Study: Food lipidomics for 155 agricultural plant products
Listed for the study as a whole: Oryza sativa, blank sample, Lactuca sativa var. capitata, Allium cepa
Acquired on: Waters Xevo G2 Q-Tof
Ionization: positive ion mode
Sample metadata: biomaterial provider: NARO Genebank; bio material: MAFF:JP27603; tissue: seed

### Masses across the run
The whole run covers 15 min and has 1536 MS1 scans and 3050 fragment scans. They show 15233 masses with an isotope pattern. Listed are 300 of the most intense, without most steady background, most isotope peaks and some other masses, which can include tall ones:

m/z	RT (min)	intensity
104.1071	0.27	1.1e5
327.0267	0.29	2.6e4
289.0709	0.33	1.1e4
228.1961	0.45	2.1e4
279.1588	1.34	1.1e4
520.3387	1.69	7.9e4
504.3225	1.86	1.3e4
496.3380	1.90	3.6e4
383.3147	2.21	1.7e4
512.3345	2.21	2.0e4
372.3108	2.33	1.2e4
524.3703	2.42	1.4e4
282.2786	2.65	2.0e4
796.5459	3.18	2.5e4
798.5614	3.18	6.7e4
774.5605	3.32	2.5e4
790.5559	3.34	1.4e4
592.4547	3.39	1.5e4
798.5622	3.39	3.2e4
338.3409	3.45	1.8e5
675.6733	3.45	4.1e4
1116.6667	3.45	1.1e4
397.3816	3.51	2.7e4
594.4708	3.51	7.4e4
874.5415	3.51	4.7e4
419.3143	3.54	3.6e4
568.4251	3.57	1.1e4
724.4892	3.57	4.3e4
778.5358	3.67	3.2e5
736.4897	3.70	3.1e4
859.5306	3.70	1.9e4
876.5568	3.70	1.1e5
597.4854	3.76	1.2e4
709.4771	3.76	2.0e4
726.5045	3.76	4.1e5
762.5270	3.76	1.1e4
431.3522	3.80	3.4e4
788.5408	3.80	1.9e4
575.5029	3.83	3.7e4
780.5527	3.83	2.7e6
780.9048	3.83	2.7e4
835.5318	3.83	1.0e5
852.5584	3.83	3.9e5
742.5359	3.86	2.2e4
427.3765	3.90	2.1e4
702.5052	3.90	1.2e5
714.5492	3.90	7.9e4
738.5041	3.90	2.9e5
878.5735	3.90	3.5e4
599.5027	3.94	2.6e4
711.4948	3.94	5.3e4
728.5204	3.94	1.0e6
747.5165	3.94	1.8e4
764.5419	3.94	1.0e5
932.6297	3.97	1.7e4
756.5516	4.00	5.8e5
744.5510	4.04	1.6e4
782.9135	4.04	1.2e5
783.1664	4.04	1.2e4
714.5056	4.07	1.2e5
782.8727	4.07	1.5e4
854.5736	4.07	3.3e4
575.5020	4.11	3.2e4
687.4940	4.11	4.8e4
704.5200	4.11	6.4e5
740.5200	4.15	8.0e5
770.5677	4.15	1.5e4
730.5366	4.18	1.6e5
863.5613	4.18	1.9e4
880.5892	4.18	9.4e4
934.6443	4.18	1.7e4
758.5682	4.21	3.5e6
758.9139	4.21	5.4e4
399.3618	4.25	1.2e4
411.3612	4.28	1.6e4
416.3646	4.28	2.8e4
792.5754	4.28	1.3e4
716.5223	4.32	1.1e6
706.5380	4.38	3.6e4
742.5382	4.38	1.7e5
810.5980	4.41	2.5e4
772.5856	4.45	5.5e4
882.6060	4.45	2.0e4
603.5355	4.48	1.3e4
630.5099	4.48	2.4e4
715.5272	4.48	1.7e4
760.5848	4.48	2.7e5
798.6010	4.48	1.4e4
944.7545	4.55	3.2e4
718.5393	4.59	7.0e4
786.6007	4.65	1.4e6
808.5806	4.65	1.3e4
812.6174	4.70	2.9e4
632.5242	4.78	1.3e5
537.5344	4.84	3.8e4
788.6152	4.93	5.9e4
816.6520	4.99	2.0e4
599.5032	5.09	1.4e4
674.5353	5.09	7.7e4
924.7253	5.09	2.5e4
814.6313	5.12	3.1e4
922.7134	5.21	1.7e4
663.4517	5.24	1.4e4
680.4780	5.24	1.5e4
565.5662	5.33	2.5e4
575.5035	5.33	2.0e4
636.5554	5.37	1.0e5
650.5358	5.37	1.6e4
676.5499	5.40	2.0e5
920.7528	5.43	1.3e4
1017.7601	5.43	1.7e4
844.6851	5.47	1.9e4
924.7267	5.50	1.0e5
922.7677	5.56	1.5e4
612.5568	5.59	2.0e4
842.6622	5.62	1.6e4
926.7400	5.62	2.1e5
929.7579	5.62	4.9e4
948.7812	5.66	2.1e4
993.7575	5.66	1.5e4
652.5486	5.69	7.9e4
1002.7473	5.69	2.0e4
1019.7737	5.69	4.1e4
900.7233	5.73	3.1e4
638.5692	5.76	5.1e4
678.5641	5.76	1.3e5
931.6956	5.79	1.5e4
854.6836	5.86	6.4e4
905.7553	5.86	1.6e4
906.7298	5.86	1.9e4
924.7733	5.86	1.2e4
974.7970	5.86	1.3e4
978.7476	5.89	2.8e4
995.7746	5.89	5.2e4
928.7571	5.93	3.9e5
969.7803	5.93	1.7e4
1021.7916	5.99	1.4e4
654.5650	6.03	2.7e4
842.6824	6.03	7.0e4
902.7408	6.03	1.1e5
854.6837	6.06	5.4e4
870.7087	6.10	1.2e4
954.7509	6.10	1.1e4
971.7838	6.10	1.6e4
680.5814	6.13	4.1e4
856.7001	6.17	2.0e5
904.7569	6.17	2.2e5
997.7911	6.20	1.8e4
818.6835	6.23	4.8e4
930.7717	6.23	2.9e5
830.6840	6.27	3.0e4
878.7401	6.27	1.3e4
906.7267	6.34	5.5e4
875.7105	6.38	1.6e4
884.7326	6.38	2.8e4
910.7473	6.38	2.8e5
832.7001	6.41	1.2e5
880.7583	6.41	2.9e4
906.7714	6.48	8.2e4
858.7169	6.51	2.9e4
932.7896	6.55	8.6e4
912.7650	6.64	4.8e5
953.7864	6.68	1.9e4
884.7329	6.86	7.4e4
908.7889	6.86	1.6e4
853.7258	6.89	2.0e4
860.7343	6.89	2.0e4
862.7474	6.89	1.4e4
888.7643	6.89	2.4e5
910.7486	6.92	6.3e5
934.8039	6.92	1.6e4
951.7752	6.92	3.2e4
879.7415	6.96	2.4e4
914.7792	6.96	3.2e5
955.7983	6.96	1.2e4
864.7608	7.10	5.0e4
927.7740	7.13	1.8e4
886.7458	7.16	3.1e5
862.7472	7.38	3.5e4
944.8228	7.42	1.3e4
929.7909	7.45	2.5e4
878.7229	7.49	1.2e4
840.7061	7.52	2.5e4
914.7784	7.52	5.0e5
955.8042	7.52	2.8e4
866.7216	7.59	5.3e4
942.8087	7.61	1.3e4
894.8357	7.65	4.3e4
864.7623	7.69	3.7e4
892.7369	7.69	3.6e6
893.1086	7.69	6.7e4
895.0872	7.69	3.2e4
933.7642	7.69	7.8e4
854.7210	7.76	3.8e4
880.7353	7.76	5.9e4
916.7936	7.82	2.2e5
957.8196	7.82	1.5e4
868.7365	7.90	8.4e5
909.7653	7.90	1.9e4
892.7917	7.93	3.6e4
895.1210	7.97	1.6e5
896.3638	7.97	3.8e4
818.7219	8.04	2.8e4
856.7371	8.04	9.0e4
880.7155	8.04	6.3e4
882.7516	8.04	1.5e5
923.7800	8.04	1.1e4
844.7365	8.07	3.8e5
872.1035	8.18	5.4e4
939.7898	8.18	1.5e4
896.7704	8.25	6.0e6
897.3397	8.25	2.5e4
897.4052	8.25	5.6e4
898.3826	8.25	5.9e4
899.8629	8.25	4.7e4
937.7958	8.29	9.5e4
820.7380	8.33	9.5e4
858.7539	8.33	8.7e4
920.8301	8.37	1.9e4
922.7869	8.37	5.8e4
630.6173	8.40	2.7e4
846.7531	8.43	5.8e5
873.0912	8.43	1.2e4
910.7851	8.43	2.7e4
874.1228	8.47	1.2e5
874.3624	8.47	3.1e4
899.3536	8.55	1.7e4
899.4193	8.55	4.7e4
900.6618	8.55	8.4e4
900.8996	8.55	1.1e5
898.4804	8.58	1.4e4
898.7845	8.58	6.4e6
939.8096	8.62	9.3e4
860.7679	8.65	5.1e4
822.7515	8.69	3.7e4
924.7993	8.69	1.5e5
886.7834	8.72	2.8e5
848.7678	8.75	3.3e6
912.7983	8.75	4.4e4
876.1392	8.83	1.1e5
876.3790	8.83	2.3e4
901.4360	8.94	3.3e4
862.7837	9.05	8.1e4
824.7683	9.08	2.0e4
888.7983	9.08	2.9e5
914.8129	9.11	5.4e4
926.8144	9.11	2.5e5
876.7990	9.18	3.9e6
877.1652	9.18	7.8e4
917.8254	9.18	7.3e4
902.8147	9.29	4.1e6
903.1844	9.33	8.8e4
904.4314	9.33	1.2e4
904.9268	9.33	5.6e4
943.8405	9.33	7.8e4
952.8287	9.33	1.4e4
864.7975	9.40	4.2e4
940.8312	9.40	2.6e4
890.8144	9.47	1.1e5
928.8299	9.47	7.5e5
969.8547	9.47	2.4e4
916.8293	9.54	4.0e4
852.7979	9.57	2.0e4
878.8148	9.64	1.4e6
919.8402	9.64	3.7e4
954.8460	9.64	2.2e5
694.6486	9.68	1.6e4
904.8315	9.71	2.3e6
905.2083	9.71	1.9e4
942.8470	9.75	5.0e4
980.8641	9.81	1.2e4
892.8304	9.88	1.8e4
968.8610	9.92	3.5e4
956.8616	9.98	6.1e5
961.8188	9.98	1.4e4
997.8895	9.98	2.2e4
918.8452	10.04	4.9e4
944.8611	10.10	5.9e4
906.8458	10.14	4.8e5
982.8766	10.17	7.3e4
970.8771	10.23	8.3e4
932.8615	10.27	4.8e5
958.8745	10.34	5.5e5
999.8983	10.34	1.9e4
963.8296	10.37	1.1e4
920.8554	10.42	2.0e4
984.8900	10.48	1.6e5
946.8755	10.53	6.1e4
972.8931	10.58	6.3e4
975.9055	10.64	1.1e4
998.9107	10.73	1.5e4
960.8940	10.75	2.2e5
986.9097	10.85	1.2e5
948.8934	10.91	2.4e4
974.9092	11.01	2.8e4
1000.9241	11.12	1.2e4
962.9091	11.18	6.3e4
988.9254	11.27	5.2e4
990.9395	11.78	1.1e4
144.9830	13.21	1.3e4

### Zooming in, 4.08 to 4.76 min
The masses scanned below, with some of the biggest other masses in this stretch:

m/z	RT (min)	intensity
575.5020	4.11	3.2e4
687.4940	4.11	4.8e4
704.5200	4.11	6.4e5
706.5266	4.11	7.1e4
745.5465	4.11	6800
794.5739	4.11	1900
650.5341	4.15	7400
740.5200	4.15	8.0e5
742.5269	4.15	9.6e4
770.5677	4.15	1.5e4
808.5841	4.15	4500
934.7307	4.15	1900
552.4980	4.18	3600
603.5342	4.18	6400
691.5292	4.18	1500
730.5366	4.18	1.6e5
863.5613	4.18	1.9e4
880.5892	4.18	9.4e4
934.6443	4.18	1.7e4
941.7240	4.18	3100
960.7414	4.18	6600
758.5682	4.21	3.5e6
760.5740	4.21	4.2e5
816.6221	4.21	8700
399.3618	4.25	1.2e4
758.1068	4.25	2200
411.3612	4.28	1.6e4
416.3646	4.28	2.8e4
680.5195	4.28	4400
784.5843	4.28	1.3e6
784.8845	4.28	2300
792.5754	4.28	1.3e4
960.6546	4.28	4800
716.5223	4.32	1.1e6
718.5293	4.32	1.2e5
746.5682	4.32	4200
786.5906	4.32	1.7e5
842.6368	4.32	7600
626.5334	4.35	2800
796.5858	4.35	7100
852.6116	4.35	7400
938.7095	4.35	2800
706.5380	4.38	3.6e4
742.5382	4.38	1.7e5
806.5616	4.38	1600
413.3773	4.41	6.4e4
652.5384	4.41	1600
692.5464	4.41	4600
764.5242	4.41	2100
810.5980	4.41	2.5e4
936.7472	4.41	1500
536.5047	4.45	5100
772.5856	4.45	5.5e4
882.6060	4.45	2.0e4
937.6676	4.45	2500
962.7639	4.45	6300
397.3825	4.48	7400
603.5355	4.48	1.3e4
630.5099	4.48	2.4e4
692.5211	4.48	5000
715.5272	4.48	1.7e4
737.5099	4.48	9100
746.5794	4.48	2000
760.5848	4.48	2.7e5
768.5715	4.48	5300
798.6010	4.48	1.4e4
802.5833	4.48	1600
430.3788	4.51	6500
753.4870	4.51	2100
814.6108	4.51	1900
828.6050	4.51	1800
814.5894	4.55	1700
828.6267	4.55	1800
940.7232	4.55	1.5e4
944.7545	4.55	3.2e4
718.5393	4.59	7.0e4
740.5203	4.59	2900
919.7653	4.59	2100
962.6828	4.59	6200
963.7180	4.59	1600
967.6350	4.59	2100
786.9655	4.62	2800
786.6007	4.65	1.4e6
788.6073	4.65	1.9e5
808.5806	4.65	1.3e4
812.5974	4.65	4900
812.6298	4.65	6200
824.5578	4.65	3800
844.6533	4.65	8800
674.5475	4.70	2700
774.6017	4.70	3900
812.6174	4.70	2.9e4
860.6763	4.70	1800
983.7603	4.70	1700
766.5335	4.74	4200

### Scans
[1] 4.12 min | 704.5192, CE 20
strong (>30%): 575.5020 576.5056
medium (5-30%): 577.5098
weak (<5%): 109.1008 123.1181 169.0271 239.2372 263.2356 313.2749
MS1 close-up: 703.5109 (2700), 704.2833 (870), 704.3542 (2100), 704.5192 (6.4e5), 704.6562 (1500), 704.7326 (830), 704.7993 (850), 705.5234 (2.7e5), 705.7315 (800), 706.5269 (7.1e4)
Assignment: Tentatively CCCCCC=CCC=CCCCCCCCC(=O)OC(COC(=O)CCCCCCCCCCCCCCC)COP(=O)(O)OC or a related isomer (C38H71O8P, [M+NH4]+). Estimated probability 0.51. Likely class: Glycerophospholipids.
Assigned peaks:
- m/z 109.1008 C8H13+
- m/z 575.5020 C37H67O4+

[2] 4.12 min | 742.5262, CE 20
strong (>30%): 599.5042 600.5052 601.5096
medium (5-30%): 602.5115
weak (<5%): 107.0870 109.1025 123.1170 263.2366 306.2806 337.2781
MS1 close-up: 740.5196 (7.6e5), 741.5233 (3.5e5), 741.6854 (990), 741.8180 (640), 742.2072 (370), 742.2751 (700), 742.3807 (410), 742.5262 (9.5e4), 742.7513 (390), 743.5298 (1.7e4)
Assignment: Ion formula probably C41H75NO8P+. What was isolated is the M+2 isotope of that ion. Estimated probability 0.78.

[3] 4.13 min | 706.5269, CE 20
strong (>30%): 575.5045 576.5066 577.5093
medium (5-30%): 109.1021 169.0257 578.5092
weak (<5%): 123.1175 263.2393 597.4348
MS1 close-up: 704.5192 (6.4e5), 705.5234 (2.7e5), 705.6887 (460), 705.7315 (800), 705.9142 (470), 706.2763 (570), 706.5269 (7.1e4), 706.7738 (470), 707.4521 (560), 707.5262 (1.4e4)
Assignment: The ion is C38H75NO8P+. What was isolated is the M+2 isotope of that ion.

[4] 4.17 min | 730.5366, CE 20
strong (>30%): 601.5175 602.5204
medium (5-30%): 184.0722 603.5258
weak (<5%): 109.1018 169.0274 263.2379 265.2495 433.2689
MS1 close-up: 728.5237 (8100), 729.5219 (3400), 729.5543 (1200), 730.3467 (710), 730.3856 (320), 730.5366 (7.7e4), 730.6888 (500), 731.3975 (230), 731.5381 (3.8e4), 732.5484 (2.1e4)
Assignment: The ion is C40H77NO8P+. Estimated probability 0.90. Likely class: Glycerophospholipids.
Assigned peaks:
- m/z 601.5175 C39H69O4+

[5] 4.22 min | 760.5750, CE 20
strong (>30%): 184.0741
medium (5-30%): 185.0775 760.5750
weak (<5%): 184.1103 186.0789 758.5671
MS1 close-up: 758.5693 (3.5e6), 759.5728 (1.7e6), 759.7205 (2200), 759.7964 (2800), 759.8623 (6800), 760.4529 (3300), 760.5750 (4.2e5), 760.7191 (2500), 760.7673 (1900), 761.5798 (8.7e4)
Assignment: Likely the lipid PC 34:2 (C42H80NO8P, [M+H]+). What was isolated is the M+2 isotope of that ion. Estimated probability 0.77.

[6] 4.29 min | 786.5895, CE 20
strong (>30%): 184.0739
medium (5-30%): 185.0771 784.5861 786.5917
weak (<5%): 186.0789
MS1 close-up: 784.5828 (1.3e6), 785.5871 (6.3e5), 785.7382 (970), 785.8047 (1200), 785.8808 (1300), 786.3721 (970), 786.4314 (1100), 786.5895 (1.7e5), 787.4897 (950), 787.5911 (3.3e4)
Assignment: Likely the lipid PC 36:3 (C44H82NO8P, [M+H]+). What was isolated is the M+2 isotope of that ion. Estimated probability 0.82.

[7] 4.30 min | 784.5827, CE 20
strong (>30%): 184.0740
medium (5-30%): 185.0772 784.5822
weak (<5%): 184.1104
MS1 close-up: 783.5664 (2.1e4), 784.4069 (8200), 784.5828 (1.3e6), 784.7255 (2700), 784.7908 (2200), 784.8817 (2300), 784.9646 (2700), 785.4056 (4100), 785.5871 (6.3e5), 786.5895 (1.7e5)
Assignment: Likely formula C44H82NO8P ([M+H]+, ion C44H83NO8P+). Estimated probability 0.92.
Assigned peaks:
- m/z 184.0740 C5H15NO4P+
- m/z 784.5822 C44H83NO8P+ (precursor)

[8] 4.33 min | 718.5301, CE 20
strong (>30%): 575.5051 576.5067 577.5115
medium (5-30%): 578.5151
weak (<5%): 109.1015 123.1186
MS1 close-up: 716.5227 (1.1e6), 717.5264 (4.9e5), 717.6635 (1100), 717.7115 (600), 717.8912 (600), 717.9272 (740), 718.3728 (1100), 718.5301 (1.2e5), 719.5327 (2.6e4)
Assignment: The ion is C39H75NO8P+. What was isolated is the M+2 isotope of that ion.

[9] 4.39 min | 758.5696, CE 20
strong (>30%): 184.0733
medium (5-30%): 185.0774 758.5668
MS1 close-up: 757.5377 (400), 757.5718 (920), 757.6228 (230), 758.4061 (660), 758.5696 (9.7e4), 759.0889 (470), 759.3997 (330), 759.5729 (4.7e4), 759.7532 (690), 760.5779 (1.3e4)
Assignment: A weak lead: PC 34:2, C42H80NO8P, [M+H]+. Estimated probability 0.54.
Assigned peaks:
- m/z 184.0733 C5H15NO4P+
- m/z 758.5668 C42H81NO8P+ (precursor)

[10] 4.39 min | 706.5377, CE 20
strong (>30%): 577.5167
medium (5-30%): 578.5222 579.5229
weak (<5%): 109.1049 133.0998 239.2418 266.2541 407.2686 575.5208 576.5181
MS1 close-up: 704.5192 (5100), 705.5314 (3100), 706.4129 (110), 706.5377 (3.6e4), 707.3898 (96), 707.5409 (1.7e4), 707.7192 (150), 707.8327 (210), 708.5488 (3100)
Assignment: Likely CCCCCCCCC=CCCCCCCCC(=O)OC(COC(=O)CCCCCCCCCCCCCCC)COP(=O)(O)OC or a close isomer (C38H73O8P, [M+NH4]+). Estimated probability 0.73. Likely class: Glycerophospholipids.
Assigned peaks:
- m/z 577.5167 C37H69O4+

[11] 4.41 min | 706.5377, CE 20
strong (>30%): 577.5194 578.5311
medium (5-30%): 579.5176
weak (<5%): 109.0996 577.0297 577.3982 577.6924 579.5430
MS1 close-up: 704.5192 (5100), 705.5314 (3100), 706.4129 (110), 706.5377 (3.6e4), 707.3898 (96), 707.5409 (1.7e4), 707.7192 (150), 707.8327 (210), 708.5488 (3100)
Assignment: Likely formula C38H73O8P ([M+NH4]+, ion C38H77NO8P+). This scan alone may not settle the call. Estimated probability 0.78.
Chance of each structure for C38H73O8P [M+NH4]+:
- CCCCCCCCC=CCCCCCCCC(=O)OC(COC(=O)CCCCCCCCCCCCCCC)COP(=O)(O)OC (0.25)
- CCCCCC=CCCCCCCCC(=O)OC(COC(=O)CCCCCCCCCCCCCCCCCC)COP(=O)(O)OC (0.03)
- other (0.72)
Assigned peaks:
- m/z 577.5194 C37H69O4+

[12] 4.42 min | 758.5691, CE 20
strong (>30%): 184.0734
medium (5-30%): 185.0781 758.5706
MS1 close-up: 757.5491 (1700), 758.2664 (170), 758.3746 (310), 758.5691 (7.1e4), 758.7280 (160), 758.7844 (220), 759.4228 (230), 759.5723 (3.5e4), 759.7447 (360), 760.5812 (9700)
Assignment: A weak lead: PC 34:2, C42H80NO8P, [M+H]+. Estimated probability 0.54.
Assigned peaks:
- m/z 184.0734 C5H15NO4P+
- m/z 758.5706 C42H81NO8P+ (precursor)

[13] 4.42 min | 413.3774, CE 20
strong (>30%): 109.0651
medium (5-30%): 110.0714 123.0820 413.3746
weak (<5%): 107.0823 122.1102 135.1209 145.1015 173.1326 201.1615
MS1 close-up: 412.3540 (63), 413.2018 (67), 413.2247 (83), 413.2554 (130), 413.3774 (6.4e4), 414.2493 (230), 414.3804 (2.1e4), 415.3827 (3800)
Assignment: Likely formula C29H48O ([M+H]+, ion C29H49O+). Estimated probability 0.78. Likely class: Steroids and steroid derivatives.
Chance of each structure for C29H48O [M+H]+:
- CC(C)CCCC(C)C1CCC2C3C(CCC12C)C1(C)CCC(=O)C=C1CC3(C)C (0.09)
- CC(C)C(C)CCC(C)C1CCC2C3C(C)CC4=CC(=O)CCC4(C)C3CCC12C (0.06)
- other (0.85)
Assigned peaks:
- m/z 109.0651 C7H9O+
- m/z 145.1015 C11H13+
- m/z 413.3746 C29H49O+ (precursor)

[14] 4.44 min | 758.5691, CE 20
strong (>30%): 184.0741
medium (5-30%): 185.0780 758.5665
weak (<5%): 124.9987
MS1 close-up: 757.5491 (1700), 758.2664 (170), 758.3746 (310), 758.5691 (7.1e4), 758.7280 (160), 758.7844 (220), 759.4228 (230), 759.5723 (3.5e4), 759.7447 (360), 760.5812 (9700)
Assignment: A weak lead: PC 34:2, C42H80NO8P, [M+H]+. Estimated probability 0.54.
Assigned peaks:
- m/z 184.0741 C5H15NO4P+
- m/z 758.5665 C42H81NO8P+ (precursor)

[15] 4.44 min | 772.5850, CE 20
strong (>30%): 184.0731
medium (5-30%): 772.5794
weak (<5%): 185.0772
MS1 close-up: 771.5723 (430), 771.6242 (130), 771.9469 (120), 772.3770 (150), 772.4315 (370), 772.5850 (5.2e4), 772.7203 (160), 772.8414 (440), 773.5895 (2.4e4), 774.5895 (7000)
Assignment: Likely formula C43H82NO8P ([M+H]+, ion C43H83NO8P+). Estimated probability 0.97.
Assigned peaks:
- m/z 184.0731 C5H15NO4P+
- m/z 772.5794 C43H83NO8P+ (precursor)

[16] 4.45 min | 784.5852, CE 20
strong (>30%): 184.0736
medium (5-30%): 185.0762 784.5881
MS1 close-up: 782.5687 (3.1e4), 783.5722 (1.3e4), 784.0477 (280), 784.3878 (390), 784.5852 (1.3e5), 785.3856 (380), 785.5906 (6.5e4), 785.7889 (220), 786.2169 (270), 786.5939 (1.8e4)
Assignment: Likely formula C44H82NO8P ([M+H]+, ion C44H83NO8P+). Estimated probability 0.90. Likely class: Glycerophospholipids.
Assigned peaks:
- m/z 184.0736 C5H15NO4P+
- m/z 784.5881 C44H83NO8P+ (precursor)

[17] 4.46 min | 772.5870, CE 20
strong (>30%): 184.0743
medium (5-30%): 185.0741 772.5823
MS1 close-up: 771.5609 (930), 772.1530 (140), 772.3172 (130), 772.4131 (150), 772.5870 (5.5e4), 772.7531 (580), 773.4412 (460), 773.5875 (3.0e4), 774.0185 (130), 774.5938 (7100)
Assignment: Likely formula C43H82NO8P ([M+H]+, ion C43H83NO8P+). Estimated probability 0.80. Likely class: Glycerophospholipids.
Assigned peaks:
- m/z 184.0743 C5H15NO4P+
- m/z 772.5823 C43H83NO8P+ (precursor)

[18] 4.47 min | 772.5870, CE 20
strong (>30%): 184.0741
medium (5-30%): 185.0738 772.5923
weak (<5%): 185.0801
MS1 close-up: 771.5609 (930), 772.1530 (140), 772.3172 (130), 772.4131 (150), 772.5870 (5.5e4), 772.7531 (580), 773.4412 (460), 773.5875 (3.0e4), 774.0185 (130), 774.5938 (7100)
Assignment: Likely formula C43H82NO8P ([M+H]+, ion C43H83NO8P+). Estimated probability 0.92. Likely class: Glycerophospholipids. This scan alone may not settle the call.
Assigned peaks:
- m/z 184.0741 C5H15NO4P+
- m/z 772.5923 C43H83NO8P+ (precursor)

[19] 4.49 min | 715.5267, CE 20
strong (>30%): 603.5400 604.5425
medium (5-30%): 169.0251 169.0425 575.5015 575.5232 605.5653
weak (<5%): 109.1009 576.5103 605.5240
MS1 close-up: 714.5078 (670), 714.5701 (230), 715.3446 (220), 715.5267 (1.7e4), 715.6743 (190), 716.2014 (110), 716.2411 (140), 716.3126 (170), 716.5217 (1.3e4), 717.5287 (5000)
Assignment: Ion formula probably C40H76O8P+.

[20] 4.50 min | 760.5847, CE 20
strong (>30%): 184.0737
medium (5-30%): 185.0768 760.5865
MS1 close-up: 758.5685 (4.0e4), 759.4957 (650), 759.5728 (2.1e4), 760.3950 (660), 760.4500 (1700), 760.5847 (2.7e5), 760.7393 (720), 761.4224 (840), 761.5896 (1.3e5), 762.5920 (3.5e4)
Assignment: Likely formula C42H82NO8P ([M+H]+, ion C42H83NO8P+). Estimated probability 0.85. Likely class: Glycerophospholipids.
Assigned peaks:
- m/z 184.0737 C5H15NO4P+
- m/z 760.5865 C42H83NO8P+ (precursor)

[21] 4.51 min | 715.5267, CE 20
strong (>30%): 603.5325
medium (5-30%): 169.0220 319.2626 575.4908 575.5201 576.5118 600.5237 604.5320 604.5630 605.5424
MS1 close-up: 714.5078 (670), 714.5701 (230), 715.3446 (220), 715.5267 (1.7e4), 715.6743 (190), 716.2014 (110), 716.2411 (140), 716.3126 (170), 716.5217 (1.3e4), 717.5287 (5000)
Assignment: Likely CCCCCCCCC=CCCCCCCCC(=O)OCC(COP(=O)(O)OC)OC(=O)CCCCCCCC=CCCCCCCCC or a close isomer (C40H75O8P, [M+H]+). Estimated probability 0.76. Likely class: Glycerophospholipids.
Chance of each structure for C40H75O8P [M+H]+:
- CCCCCCCCC=CCCCCCCCC(=O)OCC(COP(=O)(O)OC)OC(=O)CCCCCCCC=CCCCCCCCC (0.37)
- CCCCCC=CCC=CCCCCCCCC(=O)OC(COC(=O)CCCCCCCCCCCCCCCCC)COP(=O)(O)OC (0.11)
- CCCCCC=CCCCCCCCC(=O)OCC(COP(=O)(O)OC)OC(=O)CCCCCCCCCC=CCCCCCCCCC (0.06)
- CCCCC=CCCCCCCCC(=O)OCC(COP(=O)(O)OC)OC(=O)CCCCCCCCCCCC=CCCCCCCCC (0.05)
- CCCCCCC=CCCCCCCCC(=O)OCC(COP(=O)(O)OC)OC(=O)CCCCCCCCCC=CCCCCCCCC (0.04)
- other (0.37)
Assigned peaks:
- m/z 319.2626 C21H35O2+
- m/z 576.5118 C37H68O4+•
- m/z 603.5325 C39H71O4+

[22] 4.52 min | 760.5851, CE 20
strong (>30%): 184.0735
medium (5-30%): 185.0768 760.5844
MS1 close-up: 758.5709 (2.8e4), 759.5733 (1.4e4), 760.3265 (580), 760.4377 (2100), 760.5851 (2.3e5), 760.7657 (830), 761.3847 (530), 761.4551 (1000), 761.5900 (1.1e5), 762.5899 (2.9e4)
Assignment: Likely formula C42H82NO8P ([M+H]+, ion C42H83NO8P+). Estimated probability 0.82. Likely class: Glycerophospholipids.
Assigned peaks:
- m/z 184.0735 C5H15NO4P+
- m/z 760.5844 C42H83NO8P+ (precursor)

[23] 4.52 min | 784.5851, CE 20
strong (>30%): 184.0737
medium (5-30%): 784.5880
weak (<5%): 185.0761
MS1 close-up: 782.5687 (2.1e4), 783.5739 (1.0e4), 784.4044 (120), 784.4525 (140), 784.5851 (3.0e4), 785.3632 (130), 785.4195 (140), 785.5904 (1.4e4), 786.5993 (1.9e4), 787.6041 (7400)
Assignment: Likely formula C44H82NO8P ([M+H]+, ion C44H83NO8P+). Estimated probability 0.82. Likely class: Glycerophospholipids.
Assigned peaks:
- m/z 184.0737 C5H15NO4P+
- m/z 784.5880 C44H83NO8P+ (precursor)

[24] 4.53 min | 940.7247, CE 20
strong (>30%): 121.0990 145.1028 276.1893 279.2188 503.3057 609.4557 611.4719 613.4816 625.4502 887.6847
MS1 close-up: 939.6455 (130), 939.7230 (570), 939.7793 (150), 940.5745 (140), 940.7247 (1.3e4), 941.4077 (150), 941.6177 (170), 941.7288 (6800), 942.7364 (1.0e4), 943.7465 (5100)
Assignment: The ion is C57H98NO9+. Estimated probability 0.96. Likely class: Glycerolipids. This scan alone may not settle the call.
Assigned peaks:
- m/z 279.2188 C17H29NO2+•
- m/z 503.3057 C32H41NO4+•
- m/z 613.4816 C39H65O5+
- m/z 887.6847 C53H93NO9+•

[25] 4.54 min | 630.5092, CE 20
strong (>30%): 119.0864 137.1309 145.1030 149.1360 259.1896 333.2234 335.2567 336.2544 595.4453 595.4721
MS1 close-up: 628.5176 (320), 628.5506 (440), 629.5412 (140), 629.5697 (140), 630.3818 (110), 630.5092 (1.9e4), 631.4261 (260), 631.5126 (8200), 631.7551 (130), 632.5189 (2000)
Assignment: The ion is C39H68NO5+.

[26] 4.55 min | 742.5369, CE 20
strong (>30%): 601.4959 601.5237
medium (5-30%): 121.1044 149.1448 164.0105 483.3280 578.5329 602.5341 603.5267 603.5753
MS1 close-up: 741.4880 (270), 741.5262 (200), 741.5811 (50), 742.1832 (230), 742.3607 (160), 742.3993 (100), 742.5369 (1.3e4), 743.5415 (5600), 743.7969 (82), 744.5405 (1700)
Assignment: Ion formula probably C41H77NO8P+.

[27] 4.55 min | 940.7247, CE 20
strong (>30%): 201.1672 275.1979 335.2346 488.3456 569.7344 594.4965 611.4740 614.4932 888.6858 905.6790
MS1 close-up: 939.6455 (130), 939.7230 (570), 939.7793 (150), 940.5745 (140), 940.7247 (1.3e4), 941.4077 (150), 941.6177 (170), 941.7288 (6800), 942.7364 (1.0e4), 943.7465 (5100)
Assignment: The ion is C57H98NO9+. Estimated probability 0.96. Likely class: Glycerolipids. This scan alone may not settle the call.
Assigned peaks:
- m/z 488.3456 C37H44+•
- m/z 594.4965 C32H68NO8+
- m/z 611.4740 C35H65NO7+•
- m/z 614.4932 C39H66O5+•
- m/z 888.6858 C57H92O7+•

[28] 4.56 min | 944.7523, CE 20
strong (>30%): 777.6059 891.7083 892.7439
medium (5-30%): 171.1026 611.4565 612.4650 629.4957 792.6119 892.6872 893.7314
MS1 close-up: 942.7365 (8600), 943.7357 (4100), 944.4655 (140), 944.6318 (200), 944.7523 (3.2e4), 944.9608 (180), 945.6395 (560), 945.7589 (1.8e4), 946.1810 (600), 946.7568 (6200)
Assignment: Low-mass fragments fit 171.1026 C9H15O3+.

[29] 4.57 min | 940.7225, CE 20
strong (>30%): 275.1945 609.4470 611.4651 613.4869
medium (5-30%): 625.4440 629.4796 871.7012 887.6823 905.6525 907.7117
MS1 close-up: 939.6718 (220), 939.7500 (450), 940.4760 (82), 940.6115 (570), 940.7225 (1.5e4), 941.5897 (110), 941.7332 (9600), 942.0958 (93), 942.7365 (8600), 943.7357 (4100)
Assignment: The ion is C57H98NO9+.

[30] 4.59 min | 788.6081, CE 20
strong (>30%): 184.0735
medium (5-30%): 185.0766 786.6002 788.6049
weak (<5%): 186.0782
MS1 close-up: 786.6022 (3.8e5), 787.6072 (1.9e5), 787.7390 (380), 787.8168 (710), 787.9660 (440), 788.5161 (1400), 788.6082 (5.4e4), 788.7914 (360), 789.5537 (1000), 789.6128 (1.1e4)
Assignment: The ion is C44H85NO8P+. What was isolated is the M+2 isotope of that ion. Estimated probability 0.96.

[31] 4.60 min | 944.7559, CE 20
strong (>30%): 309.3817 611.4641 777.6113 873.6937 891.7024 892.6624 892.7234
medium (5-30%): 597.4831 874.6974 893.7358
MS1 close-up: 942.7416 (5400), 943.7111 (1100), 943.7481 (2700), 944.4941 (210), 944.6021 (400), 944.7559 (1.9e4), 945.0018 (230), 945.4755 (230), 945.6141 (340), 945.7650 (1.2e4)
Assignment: Not annotated.

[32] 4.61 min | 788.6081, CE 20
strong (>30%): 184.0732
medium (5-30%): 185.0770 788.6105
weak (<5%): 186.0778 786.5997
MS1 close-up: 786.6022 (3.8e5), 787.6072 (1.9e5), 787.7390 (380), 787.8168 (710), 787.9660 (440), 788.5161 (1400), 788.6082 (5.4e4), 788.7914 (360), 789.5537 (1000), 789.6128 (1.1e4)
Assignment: The ion is C44H85NO8P+. Estimated probability 0.96. Likely class: Glycerophospholipids. What was isolated is the M+2 isotope of that ion.

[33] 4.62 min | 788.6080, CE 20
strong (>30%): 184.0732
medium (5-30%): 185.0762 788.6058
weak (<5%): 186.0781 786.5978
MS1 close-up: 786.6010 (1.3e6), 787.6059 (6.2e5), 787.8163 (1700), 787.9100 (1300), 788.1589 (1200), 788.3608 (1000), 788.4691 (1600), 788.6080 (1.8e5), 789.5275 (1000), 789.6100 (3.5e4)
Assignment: The ion is C44H85NO8P+. Estimated probability 0.94. Likely class: Glycerophospholipids. What was isolated is the M+2 isotope of that ion.

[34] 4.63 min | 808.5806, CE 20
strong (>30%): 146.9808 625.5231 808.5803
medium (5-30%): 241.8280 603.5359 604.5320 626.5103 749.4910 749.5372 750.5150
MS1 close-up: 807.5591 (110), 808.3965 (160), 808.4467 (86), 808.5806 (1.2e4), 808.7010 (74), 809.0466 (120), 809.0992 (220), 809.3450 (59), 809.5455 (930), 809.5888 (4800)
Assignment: Ion formula probably C44H84NNaO8P+. Estimated probability 0.76. Likely class: Glycerophospholipids.
Assigned peaks:
- m/z 146.9808 C2H5NaO4P+
- m/z 749.5372 C41H77NNaO7P+•
- m/z 750.5150 C41H76NaO8P+•
- m/z 808.5803 C44H84NNaO8P+ (precursor)

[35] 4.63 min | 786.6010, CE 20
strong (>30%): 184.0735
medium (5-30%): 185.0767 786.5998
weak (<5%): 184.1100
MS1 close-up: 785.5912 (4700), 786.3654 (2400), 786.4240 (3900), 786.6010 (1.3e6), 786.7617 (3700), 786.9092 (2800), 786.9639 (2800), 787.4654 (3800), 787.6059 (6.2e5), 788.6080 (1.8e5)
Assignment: Elutes with scan 34, and together they fit one molecule, C44H84NO8P, as [M+Na]+ there and [M+H]+ here. So this ion is probably C44H85NO8P+.
Assigned peaks:
- m/z 184.0735 C5H15NO4P+
- m/z 786.5998 C44H85NO8P+ (precursor)

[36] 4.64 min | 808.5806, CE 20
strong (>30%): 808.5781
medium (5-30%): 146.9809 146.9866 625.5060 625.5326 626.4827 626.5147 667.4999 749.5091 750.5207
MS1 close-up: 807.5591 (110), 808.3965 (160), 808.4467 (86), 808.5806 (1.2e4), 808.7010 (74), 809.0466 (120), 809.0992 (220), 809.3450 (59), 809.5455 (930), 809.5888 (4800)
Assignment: Likely formula C44H84NO8P ([M+Na]+, ion C44H84NNaO8P+). Estimated probability 0.76. Likely class: Glycerophospholipids.
Assigned peaks:
- m/z 146.9809 C2H5NaO4P+
- m/z 749.5091 C41H75NaO8P+
- m/z 750.5207 C41H76NaO8P+•
- m/z 808.5781 C44H84NNaO8P+ (precursor)

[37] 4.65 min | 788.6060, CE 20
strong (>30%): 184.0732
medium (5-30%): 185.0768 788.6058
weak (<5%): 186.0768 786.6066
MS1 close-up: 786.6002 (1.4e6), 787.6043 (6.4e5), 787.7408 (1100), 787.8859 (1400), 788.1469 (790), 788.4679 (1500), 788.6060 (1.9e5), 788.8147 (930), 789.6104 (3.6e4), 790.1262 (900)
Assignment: The ion is C44H85NO8P+. Estimated probability 0.98. Likely class: Glycerophospholipids. What was isolated is the M+2 isotope of that ion.

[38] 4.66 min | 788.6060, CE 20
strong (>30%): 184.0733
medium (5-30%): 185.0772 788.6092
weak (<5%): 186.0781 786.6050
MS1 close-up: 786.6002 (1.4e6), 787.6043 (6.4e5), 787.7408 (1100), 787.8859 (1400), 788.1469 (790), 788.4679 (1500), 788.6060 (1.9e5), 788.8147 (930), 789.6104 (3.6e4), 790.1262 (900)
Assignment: The ion is C44H85NO8P+. Estimated probability 0.98. Likely class: Glycerophospholipids. What was isolated is the M+2 isotope of that ion.

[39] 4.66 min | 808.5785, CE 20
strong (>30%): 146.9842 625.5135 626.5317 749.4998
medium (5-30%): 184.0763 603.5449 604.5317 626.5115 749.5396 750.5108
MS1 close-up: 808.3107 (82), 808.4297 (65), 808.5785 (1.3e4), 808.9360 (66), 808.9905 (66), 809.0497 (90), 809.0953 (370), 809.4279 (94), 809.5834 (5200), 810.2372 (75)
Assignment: The ion is C44H84NNaO8P+. Estimated probability 0.95. Likely class: Glycerophospholipids.
Assigned peaks:
- m/z 146.9842 C4H4O4P+
- m/z 184.0763 C12H10NO+
- m/z 604.5317 C38H70NO4+

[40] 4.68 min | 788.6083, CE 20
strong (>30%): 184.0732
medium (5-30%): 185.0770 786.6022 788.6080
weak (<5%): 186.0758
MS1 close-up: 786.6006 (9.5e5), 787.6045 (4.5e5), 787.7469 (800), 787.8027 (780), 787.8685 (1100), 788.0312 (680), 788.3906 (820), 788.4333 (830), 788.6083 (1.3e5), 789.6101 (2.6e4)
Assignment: Ion formula probably C44H85NO8P+. What was isolated is the M+2 isotope of that ion. Estimated probability 0.87.

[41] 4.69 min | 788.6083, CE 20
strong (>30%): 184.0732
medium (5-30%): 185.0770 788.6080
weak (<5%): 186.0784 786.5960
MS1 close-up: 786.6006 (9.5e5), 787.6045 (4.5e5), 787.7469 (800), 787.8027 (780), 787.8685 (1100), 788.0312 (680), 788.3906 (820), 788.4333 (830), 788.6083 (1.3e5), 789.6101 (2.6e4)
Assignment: The ion is C44H85NO8P+. Estimated probability 0.97. Likely class: Glycerophospholipids. What was isolated is the M+2 isotope of that ion.

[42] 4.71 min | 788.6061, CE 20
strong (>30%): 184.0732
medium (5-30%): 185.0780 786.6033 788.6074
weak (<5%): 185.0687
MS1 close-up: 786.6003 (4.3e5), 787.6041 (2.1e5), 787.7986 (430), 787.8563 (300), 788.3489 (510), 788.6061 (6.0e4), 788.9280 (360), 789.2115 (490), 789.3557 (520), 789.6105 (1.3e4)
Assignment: The ion is C44H85NO8P+. Estimated probability 0.97. Likely class: Glycerophospholipids. What was isolated is the M+2 isotope of that ion.

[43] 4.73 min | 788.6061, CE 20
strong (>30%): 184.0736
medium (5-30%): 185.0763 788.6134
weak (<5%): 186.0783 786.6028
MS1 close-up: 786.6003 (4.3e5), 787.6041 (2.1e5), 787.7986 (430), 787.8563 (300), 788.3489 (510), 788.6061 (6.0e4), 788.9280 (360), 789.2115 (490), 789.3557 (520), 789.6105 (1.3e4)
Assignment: The ion is C44H85NO8P+. Estimated probability 0.97. Likely class: Glycerophospholipids. What was isolated is the M+2 isotope of that ion.

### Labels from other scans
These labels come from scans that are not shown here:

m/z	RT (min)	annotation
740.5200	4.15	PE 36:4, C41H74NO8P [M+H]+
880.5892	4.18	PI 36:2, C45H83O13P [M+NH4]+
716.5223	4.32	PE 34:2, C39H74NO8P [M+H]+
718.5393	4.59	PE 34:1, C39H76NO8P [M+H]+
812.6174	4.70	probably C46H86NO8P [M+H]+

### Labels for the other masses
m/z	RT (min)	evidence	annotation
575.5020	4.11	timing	probably an in-source fragment of the molecule that gives 704.5200 (C38H71O8P)
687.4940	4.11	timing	probably [M+H]+ of the molecule that gives 704.5200 (C38H71O8P)
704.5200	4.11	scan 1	tentatively CCCCCC=CCC=CCCCCCCCC(=O)OC(COC(=O)CCCCCCCCCCCCCCC)COP(=O)(O)OC or an isomer, C38H71O8P [M+NH4]+
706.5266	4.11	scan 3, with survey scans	probably an isotope peak of 704.5200
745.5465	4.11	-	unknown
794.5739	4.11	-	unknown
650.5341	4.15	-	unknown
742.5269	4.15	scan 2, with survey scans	probably an isotope peak of 740.5200
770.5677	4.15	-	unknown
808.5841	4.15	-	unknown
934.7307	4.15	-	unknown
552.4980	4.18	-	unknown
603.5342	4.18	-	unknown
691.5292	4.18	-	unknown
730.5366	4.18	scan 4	C40H77NO8P+
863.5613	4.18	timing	probably [M+H]+ of the molecule that gives 880.5892 (PI 36:2)
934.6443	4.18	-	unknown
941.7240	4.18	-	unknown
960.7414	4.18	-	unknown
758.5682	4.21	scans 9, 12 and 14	tentatively PC 34:2, C42H80NO8P [M+H]+
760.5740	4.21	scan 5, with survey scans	probably an isotope peak of 758.5682
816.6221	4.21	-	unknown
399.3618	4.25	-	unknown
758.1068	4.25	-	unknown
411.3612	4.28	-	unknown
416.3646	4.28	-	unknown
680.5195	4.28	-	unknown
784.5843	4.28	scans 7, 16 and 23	probably C44H82NO8P [M+H]+
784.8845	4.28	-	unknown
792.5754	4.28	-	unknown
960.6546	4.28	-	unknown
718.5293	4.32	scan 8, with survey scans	probably an isotope peak of 716.5223
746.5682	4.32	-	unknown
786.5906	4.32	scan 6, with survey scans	probably an isotope peak of 784.5843
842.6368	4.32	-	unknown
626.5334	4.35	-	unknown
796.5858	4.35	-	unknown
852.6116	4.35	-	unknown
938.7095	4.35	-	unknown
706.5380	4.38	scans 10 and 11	likely CCCCCCCCC=CCCCCCCCC(=O)OC(COC(=O)CCCCCCCCCCCCCCC)COP(=O)(O)OC or an isomer, C38H73O8P [M+NH4]+
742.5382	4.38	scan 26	tentatively C41H77NO8P+
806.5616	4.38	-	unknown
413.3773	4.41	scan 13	probably C29H48O [M+H]+
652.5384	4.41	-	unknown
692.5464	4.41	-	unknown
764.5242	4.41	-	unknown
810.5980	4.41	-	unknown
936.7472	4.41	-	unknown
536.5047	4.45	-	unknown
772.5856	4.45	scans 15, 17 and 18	probably C43H82NO8P [M+H]+
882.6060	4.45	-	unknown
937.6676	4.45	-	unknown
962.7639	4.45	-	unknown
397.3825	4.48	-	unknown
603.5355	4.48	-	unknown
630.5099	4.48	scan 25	probably C39H68NO5+
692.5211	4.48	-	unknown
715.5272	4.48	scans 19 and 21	likely CCCCCCCCC=CCCCCCCCC(=O)OCC(COP(=O)(O)OC)OC(=O)CCCCCCCC=CCCCCCCCC or an isomer, C40H75O8P [M+H]+
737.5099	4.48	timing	probably [M+Na]+ of the molecule that gives 715.5272 (C40H75O8P)
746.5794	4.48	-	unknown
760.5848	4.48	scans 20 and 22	probably C42H82NO8P [M+H]+
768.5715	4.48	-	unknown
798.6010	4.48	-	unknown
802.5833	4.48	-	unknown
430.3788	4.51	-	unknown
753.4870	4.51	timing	probably [M+K]+ of the molecule that gives 715.5272 (C40H75O8P)
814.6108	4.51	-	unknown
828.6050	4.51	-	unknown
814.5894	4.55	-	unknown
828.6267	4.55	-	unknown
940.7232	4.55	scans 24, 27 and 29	probably C57H98NO9+
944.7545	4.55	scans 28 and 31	unknown
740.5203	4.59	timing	probably [M+Na]+ of the molecule that gives 718.5393 (PE 34:1)
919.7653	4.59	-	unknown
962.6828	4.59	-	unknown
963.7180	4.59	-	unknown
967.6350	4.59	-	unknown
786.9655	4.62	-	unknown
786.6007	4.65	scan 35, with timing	probably [M+H]+ of the molecule that gives 808.5806 (C44H84NO8P)
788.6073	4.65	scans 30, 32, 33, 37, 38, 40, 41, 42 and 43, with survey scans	probably an isotope peak of 786.6007
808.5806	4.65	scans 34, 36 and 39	probably C44H84NO8P [M+Na]+
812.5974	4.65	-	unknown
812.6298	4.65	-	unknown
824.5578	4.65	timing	probably [M+K]+ of the molecule that gives 808.5806 (C44H84NO8P)
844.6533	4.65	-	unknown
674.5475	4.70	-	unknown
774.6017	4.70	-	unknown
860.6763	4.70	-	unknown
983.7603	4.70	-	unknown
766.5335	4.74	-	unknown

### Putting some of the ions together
- At 4.11 min, 3 masses probably come from one molecule, tentatively CCCCCC=CCC=CCCCCCCCC(=O)OC(COC(=O)CCCCCCCCCCCCCCC)COP(=O)(O)OC or an isomer (C38H71O8P): 704.5200 [M+NH4]+, 687.4940 [M+H]+ and 575.5020 fragment.
- At 4.18 min, 2 masses probably come from one molecule, PI 36:2 (C45H83O13P): 880.5892 [M+NH4]+ and 863.5613 [M+H]+.
- At 4.48 min, 3 masses probably come from one molecule, likely CCCCCCCCC=CCCCCCCCC(=O)OCC(COP(=O)(O)OC)OC(=O)CCCCCCCC=CCCCCCCCC or an isomer (C40H75O8P): 715.5272 [M+H]+, 737.5099 [M+Na]+ and 753.4870 [M+K]+.
- At 4.59 min, 2 masses probably come from one molecule, PE 34:1 (C39H76NO8P): 718.5393 [M+H]+ and 740.5203 [M+Na]+.
- At 4.65 min, 3 masses probably come from one molecule, C44H84NO8P: 808.5806 [M+Na]+, 786.6007 [M+H]+ and 824.5578 [M+K]+.